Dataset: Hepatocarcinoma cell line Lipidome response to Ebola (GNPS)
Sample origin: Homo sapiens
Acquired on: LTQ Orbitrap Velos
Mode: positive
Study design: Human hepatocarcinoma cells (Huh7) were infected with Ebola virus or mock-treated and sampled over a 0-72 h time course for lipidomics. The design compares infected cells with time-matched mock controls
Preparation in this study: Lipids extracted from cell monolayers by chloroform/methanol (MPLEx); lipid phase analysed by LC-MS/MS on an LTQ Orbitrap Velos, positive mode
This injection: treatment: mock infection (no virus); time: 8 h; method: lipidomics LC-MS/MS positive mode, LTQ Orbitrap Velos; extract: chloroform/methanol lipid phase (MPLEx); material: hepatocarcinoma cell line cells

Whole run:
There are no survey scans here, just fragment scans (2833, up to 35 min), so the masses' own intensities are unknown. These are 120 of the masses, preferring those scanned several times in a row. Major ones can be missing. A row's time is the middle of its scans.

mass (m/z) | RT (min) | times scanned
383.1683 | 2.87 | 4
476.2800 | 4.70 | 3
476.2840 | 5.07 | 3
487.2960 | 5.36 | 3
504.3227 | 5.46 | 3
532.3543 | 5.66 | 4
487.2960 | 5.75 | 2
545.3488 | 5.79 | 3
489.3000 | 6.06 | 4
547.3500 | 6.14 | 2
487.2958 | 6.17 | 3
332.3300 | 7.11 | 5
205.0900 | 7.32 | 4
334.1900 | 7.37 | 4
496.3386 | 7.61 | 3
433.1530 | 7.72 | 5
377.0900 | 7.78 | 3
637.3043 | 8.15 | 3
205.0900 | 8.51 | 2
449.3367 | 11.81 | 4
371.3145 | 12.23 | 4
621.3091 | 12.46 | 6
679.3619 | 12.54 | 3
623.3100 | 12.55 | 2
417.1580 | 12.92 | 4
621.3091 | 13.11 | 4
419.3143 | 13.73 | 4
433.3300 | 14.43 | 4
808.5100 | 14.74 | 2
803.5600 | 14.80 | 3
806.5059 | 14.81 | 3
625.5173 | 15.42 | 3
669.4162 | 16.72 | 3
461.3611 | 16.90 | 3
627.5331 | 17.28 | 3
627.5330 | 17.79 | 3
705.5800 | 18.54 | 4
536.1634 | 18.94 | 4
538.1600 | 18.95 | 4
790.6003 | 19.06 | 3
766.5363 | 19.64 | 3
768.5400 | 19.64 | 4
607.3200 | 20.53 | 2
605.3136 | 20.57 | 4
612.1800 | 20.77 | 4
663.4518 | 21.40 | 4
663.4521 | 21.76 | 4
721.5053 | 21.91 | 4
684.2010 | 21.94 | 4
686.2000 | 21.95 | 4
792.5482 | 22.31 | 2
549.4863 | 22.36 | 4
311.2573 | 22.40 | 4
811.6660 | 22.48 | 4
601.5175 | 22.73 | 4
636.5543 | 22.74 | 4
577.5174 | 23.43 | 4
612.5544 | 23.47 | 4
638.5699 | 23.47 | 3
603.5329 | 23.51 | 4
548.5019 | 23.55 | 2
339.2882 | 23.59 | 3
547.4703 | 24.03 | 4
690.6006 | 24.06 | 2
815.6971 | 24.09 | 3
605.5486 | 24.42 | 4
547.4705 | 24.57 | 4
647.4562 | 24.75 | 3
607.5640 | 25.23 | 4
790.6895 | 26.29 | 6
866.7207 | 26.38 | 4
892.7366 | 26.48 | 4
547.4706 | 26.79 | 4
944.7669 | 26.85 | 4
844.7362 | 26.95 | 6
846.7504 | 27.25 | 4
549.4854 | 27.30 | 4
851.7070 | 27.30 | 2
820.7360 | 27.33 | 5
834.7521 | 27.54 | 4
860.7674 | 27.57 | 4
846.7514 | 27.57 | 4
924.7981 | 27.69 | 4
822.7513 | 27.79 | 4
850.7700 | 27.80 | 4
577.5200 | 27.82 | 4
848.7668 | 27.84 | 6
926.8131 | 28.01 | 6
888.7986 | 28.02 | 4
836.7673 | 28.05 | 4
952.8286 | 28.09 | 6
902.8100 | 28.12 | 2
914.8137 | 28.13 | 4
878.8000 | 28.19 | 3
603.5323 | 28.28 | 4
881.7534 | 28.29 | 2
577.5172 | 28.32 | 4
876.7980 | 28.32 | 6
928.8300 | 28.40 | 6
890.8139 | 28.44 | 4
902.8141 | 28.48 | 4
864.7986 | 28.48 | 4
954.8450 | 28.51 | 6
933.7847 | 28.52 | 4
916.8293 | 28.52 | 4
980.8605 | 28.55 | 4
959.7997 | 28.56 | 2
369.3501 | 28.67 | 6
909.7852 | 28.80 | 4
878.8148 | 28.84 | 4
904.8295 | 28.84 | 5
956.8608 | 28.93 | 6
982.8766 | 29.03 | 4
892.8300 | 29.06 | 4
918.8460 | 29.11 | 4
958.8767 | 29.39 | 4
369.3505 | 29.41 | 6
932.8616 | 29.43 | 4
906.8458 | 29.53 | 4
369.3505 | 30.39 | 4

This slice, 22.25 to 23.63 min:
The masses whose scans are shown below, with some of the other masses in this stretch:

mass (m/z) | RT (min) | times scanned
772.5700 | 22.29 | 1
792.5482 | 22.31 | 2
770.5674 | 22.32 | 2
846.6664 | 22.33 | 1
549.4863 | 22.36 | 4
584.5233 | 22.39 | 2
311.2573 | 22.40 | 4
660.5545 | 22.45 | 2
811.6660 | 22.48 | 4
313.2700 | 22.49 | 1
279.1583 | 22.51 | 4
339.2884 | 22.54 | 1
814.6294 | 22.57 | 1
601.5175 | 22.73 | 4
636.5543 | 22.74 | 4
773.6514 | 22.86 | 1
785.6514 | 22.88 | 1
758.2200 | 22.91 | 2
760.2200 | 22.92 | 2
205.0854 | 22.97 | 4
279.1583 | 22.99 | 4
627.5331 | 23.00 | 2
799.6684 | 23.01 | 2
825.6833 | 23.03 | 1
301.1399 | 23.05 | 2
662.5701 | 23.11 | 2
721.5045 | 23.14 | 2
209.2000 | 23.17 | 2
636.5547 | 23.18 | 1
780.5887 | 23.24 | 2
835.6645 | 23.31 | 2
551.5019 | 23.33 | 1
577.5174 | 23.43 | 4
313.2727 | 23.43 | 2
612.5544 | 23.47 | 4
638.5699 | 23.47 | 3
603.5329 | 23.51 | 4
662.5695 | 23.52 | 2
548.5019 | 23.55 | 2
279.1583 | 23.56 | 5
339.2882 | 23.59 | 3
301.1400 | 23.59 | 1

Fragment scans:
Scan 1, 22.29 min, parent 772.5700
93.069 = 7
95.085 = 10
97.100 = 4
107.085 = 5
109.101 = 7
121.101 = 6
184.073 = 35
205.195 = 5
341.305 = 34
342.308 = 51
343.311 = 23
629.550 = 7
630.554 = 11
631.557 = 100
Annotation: Small ions: 121.101 C9H13+, 109.101 C8H13+, 95.085 C7H11+, 93.069 C7H9+.

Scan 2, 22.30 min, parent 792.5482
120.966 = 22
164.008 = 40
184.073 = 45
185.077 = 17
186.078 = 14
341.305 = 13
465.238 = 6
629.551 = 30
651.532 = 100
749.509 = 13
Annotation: Tentative composition C43H80NNaO8P+. (p = 0.82). Class: Glycerophospholipids.
Peak formulas, by exact mass:
  164.008 C2H8NNaO4P+
  341.305 C21H41O3+
  465.238 C23H39NaO6P+
  629.551 C41H73O4+ (loss of C2H7NNaO4P)
  749.509 C41H75NaO8P+ (loss of C2H5N)

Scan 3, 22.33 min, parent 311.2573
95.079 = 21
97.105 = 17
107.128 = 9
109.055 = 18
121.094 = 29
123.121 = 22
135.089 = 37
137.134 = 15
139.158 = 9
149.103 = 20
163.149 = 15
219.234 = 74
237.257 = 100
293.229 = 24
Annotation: Tentative composition C19H35O3+. Some main peaks are unassigned, so the spectrum may be mixed.

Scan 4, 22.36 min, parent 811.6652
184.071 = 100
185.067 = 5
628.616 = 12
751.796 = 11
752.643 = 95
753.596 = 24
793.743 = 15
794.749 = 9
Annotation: Tentative composition C47H92N2O6P+.

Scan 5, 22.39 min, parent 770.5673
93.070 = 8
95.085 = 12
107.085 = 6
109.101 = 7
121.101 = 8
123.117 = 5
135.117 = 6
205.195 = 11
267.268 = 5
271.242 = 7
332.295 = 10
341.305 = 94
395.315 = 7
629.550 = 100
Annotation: phosphatidylethanolamine; PE 38:3; C43H80NO8P; [M+H]+. Sum composition; the individual chains are not resolved.
Peak formulas, by exact mass:
  93.070 C7H9+
  95.085 C7H11+
  107.085 C8H11+
  109.101 C8H13+
  121.101 C9H13+
  123.117 C9H15+
  135.117 C10H15+
  205.195 C15H25+
  267.268 C18H35O+
  271.242 C20H31+
  332.295 C22H38NO+
  341.305 C21H41O3+
  395.315 C24H43O4+
  629.550 C41H73O4+ (loss of C2H8NO4P)

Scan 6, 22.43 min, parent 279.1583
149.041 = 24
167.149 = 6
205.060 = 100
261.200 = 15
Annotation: The ion is C16H23O4+. A better scan would help confirm this. Some main peaks are unassigned, so the spectrum may be mixed.

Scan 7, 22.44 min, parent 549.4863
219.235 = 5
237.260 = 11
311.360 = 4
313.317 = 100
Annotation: The ion is C35H65O4+. A better scan would help confirm this. Some main peaks are unassigned, so the spectrum may be mixed.

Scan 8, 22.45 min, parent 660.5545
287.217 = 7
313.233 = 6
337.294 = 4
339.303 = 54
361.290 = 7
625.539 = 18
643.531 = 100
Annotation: Tentative composition C41H74NO5+.
Peak formulas, by exact mass:
  339.303 C25H39+
  643.531 C41H71O5+ (loss of NH3)

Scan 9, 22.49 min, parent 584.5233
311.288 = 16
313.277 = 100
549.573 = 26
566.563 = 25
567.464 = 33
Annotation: Tentative composition C35H70NO5+. (p = 0.81). Class: Glycerolipids.
Peak formulas, by exact mass:
  313.277 C22H35N+•

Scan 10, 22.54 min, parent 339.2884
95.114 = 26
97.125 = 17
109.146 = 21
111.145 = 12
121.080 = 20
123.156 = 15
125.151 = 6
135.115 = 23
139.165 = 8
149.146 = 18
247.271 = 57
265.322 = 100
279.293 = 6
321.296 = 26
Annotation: Tentative composition C21H39O3+. A better scan would help confirm this. Some main peaks are unassigned, so the spectrum may be mixed.

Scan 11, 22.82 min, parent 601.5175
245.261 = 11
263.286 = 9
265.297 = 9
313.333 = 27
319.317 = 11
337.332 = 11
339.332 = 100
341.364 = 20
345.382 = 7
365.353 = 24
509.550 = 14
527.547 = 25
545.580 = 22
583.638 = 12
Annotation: Tentative composition C39H69O4+. Some main peaks are unassigned, so the spectrum may be mixed.

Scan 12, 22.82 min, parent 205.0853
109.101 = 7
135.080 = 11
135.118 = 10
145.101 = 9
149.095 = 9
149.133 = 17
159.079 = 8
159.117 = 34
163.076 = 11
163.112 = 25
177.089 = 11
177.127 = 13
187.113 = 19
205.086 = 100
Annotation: Tentative composition C12H13O3+. A better scan would help confirm this.

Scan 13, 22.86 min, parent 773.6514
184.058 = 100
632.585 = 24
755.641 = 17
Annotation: Tentative composition C44H90N2O6P+. Some main peaks are unassigned, so the spectrum may be mixed.

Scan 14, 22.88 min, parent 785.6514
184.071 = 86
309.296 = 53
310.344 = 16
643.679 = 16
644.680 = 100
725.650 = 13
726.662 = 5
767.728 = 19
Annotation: The ion is C45H90N2O6P+.

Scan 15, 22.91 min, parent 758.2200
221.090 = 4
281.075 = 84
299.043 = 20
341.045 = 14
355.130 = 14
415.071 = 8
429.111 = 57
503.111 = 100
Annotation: Reads as siloxane background ion. A better scan would help confirm this. (p = 0.93)

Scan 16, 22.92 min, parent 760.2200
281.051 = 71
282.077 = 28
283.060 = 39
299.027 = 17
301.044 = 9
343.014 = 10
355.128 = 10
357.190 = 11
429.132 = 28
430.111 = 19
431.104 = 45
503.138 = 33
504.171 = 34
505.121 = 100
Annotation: Reads as siloxane background ion. A better scan would help confirm this. (p = 0.93)

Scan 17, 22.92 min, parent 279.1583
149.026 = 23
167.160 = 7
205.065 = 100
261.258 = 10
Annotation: Tentative composition C16H23O4+. A better scan would help confirm this. Some main peaks are unassigned, so the spectrum may be mixed.

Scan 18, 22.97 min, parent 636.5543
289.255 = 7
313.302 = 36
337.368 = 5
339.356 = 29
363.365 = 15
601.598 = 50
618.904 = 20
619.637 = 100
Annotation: Tentative composition C39H74NO5+. A better scan would help confirm this. Some main peaks are unassigned, so the spectrum may be mixed.

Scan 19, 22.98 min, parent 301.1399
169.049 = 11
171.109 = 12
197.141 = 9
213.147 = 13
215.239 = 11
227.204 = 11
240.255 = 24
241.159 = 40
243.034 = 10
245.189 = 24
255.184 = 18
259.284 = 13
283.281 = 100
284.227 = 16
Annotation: Tentative composition C16H22NaO4+.

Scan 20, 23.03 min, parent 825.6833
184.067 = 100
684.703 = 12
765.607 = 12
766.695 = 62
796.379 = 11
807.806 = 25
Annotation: Tentative composition C48H94N2O6P+. A better scan would help confirm this.

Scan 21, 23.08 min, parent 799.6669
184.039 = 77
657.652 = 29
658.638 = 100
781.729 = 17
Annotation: Probably SM 41:2;O2, C46H91N2O6P, as [M+H]+. A better scan would help confirm this. (p = 0.77).
Peak formulas, by exact mass:
  184.039 C11H6NO2+

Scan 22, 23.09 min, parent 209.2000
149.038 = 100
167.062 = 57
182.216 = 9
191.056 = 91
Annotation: Reads as siloxane background ion. A better scan would help confirm this. (p = 0.93)

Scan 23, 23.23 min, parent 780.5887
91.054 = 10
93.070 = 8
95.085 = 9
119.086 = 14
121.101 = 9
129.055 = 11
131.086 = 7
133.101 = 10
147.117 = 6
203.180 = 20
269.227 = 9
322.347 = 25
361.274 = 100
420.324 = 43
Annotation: The ion is C45H83NO7P+. (p = 1.00). Class: Glycerophospholipids.
Peak formulas, by exact mass:
  91.054 C7H7+
  93.070 C7H9+
  95.085 C7H11+
  119.086 C9H11+
  121.101 C9H13+
  129.055 C6H9O3+
  131.086 C10H11+
  133.101 C10H13+
  147.117 C11H15+
  203.180 C15H23+
  269.227 C20H29+
  322.347 C22H44N+
  361.274 C23H37O3+

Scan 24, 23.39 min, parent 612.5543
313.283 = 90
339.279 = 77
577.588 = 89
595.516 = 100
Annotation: The ion is C37H74NO5+.

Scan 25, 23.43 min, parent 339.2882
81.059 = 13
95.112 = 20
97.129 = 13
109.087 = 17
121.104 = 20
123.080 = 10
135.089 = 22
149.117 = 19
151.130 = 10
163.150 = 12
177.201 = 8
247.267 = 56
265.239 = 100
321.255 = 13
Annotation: Tentative composition C21H39O3+. A better scan would help confirm this. Some main peaks are unassigned, so the spectrum may be mixed.

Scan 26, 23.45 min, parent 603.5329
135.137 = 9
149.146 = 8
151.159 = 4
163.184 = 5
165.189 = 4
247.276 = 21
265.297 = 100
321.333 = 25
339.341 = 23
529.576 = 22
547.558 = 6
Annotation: The ion is C39H71O4+. A better scan would help confirm this. Some main peaks are unassigned, so the spectrum may be mixed.

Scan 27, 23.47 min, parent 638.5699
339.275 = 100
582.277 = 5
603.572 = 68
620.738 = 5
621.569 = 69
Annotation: Tentative composition C39H76NO5+. A better scan would help confirm this.

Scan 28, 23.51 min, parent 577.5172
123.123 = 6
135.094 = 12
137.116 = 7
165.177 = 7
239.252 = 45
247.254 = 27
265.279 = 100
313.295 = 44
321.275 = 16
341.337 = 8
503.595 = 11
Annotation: Tentative composition C37H69O4+. A better scan would help confirm this.

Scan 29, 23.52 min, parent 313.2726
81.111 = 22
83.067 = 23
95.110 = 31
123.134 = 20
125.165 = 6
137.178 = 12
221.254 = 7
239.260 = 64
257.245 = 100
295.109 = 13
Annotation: Tentative composition C19H37O3+. A better scan would help confirm this. Some main peaks are unassigned, so the spectrum may be mixed.

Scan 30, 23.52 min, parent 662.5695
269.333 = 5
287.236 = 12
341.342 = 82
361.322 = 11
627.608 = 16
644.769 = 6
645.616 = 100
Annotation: The ion is C41H76NO5+. A better scan would help confirm this. Some main peaks are unassigned, so the spectrum may be mixed.

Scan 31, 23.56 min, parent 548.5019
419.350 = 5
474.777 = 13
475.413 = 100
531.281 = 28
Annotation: Likely Irganox 1076, CCCCCCCCCCCCCCCCCCOC(=O)CCc1cc(C(C)(C)C)c(O)c(C(C)(C)C)c1 or a close isomer (C35H62O3, [M+NH4]+). (p = 0.78). Class: Fatty Acyls. A better scan would help confirm this.
Peak formulas, by exact mass:
  419.350 C27H47O3+ (loss of C8H19N)
  475.413 C31H55O3+ (loss of C4H11N)
Ranked candidates for C35H62O3 [M+NH4]+:
  Irganox 1076, CCCCCCCCCCCCCCCCCCOC(=O)CCc1cc(C(C)(C)C)c(O)c(C(C)(C)C)c1: 0.27
  hexacosyl 3-(4-hydroxyphenyl)propanoate, CCCCCCCCCCCCCCCCCCCCCCCCCCOC(=O)CCc1ccc(O)cc1: 0.21
  something else: 0.52

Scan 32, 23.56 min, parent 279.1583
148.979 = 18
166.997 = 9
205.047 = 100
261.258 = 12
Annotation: The ion is C16H23O4+. A better scan would help confirm this. Some main peaks are unassigned, so the spectrum may be mixed.

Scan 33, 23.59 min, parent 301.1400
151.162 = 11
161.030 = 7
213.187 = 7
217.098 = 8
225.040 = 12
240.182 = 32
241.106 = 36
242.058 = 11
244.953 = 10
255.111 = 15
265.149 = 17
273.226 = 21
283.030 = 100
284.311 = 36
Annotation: Tentative composition C16H22NaO4+. A better scan would help confirm this.

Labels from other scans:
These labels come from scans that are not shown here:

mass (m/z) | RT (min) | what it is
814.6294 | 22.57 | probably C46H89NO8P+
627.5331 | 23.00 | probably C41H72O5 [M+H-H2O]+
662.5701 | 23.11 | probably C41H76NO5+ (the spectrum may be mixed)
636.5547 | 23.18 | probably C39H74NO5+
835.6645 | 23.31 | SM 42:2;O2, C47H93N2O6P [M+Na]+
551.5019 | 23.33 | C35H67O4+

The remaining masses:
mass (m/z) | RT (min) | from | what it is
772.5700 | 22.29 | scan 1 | unknown
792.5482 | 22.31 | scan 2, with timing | probably [M+Na]+ of the molecule that gives 770.5674 (PE 38:3)
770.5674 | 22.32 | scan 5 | PE 38:3, C43H80NO8P [M+H]+
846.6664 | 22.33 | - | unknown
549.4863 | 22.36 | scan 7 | probably C35H65O4+ (the spectrum may be mixed)
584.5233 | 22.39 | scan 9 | tentatively C35H70NO5+
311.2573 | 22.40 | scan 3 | tentatively C19H35O3+ (the spectrum may be mixed)
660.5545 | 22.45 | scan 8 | tentatively C41H74NO5+
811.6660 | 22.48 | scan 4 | tentatively C47H92N2O6P+
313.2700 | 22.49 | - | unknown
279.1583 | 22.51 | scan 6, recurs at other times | probably C16H23O4+ (the spectrum may be mixed) (perhaps background, or a peak's tail)
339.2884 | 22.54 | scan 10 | tentatively C21H39O3+ (the spectrum may be mixed)
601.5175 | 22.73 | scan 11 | tentatively C39H69O4+ (the spectrum may be mixed)
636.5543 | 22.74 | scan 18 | tentatively C39H74NO5+ (the spectrum may be mixed)
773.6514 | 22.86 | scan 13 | tentatively C44H90N2O6P+ (the spectrum may be mixed)
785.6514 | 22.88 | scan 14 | probably C45H90N2O6P+
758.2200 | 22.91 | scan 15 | probably a siloxane background ion
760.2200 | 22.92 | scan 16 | probably a siloxane background ion
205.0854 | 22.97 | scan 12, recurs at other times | tentatively C12H13O3+ (perhaps background, or a peak's tail)
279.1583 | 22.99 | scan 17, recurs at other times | tentatively C16H23O4+ (the spectrum may be mixed) (perhaps background, or a peak's tail)
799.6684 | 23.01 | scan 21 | likely SM 41:2;O2, C46H91N2O6P [M+H]+
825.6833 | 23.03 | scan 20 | tentatively C48H94N2O6P+
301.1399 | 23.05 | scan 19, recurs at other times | tentatively C16H22NaO4+ (perhaps background, or a peak's tail)
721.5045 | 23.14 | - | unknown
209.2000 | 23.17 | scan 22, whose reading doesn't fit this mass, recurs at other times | unknown (perhaps background, or a peak's tail)
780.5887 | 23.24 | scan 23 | C45H83NO7P+
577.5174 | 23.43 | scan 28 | tentatively C37H69O4+
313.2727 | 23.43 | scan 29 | tentatively C19H37O3+ (the spectrum may be mixed)
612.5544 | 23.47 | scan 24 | probably C37H74NO5+
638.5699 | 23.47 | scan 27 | tentatively C39H76NO5+
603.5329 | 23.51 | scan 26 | probably C39H71O4+ (the spectrum may be mixed)
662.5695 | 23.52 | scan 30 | probably C41H76NO5+ (the spectrum may be mixed)
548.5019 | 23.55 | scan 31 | likely Irganox 1076 or an isomer, C35H62O3 [M+NH4]+, usually a lab contaminant
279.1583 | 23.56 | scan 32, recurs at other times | probably C16H23O4+ (the spectrum may be mixed) (perhaps background, or a peak's tail)
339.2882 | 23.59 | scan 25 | tentatively C21H39O3+ (the spectrum may be mixed)
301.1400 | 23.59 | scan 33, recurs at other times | tentatively C16H22NaO4+ (perhaps background, or a peak's tail)

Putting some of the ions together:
- At 22.32 min, 2 masses probably come from one molecule, PE 38:3 (C43H80NO8P): 770.5674 [M+H]+ and 792.5482 [M+Na]+.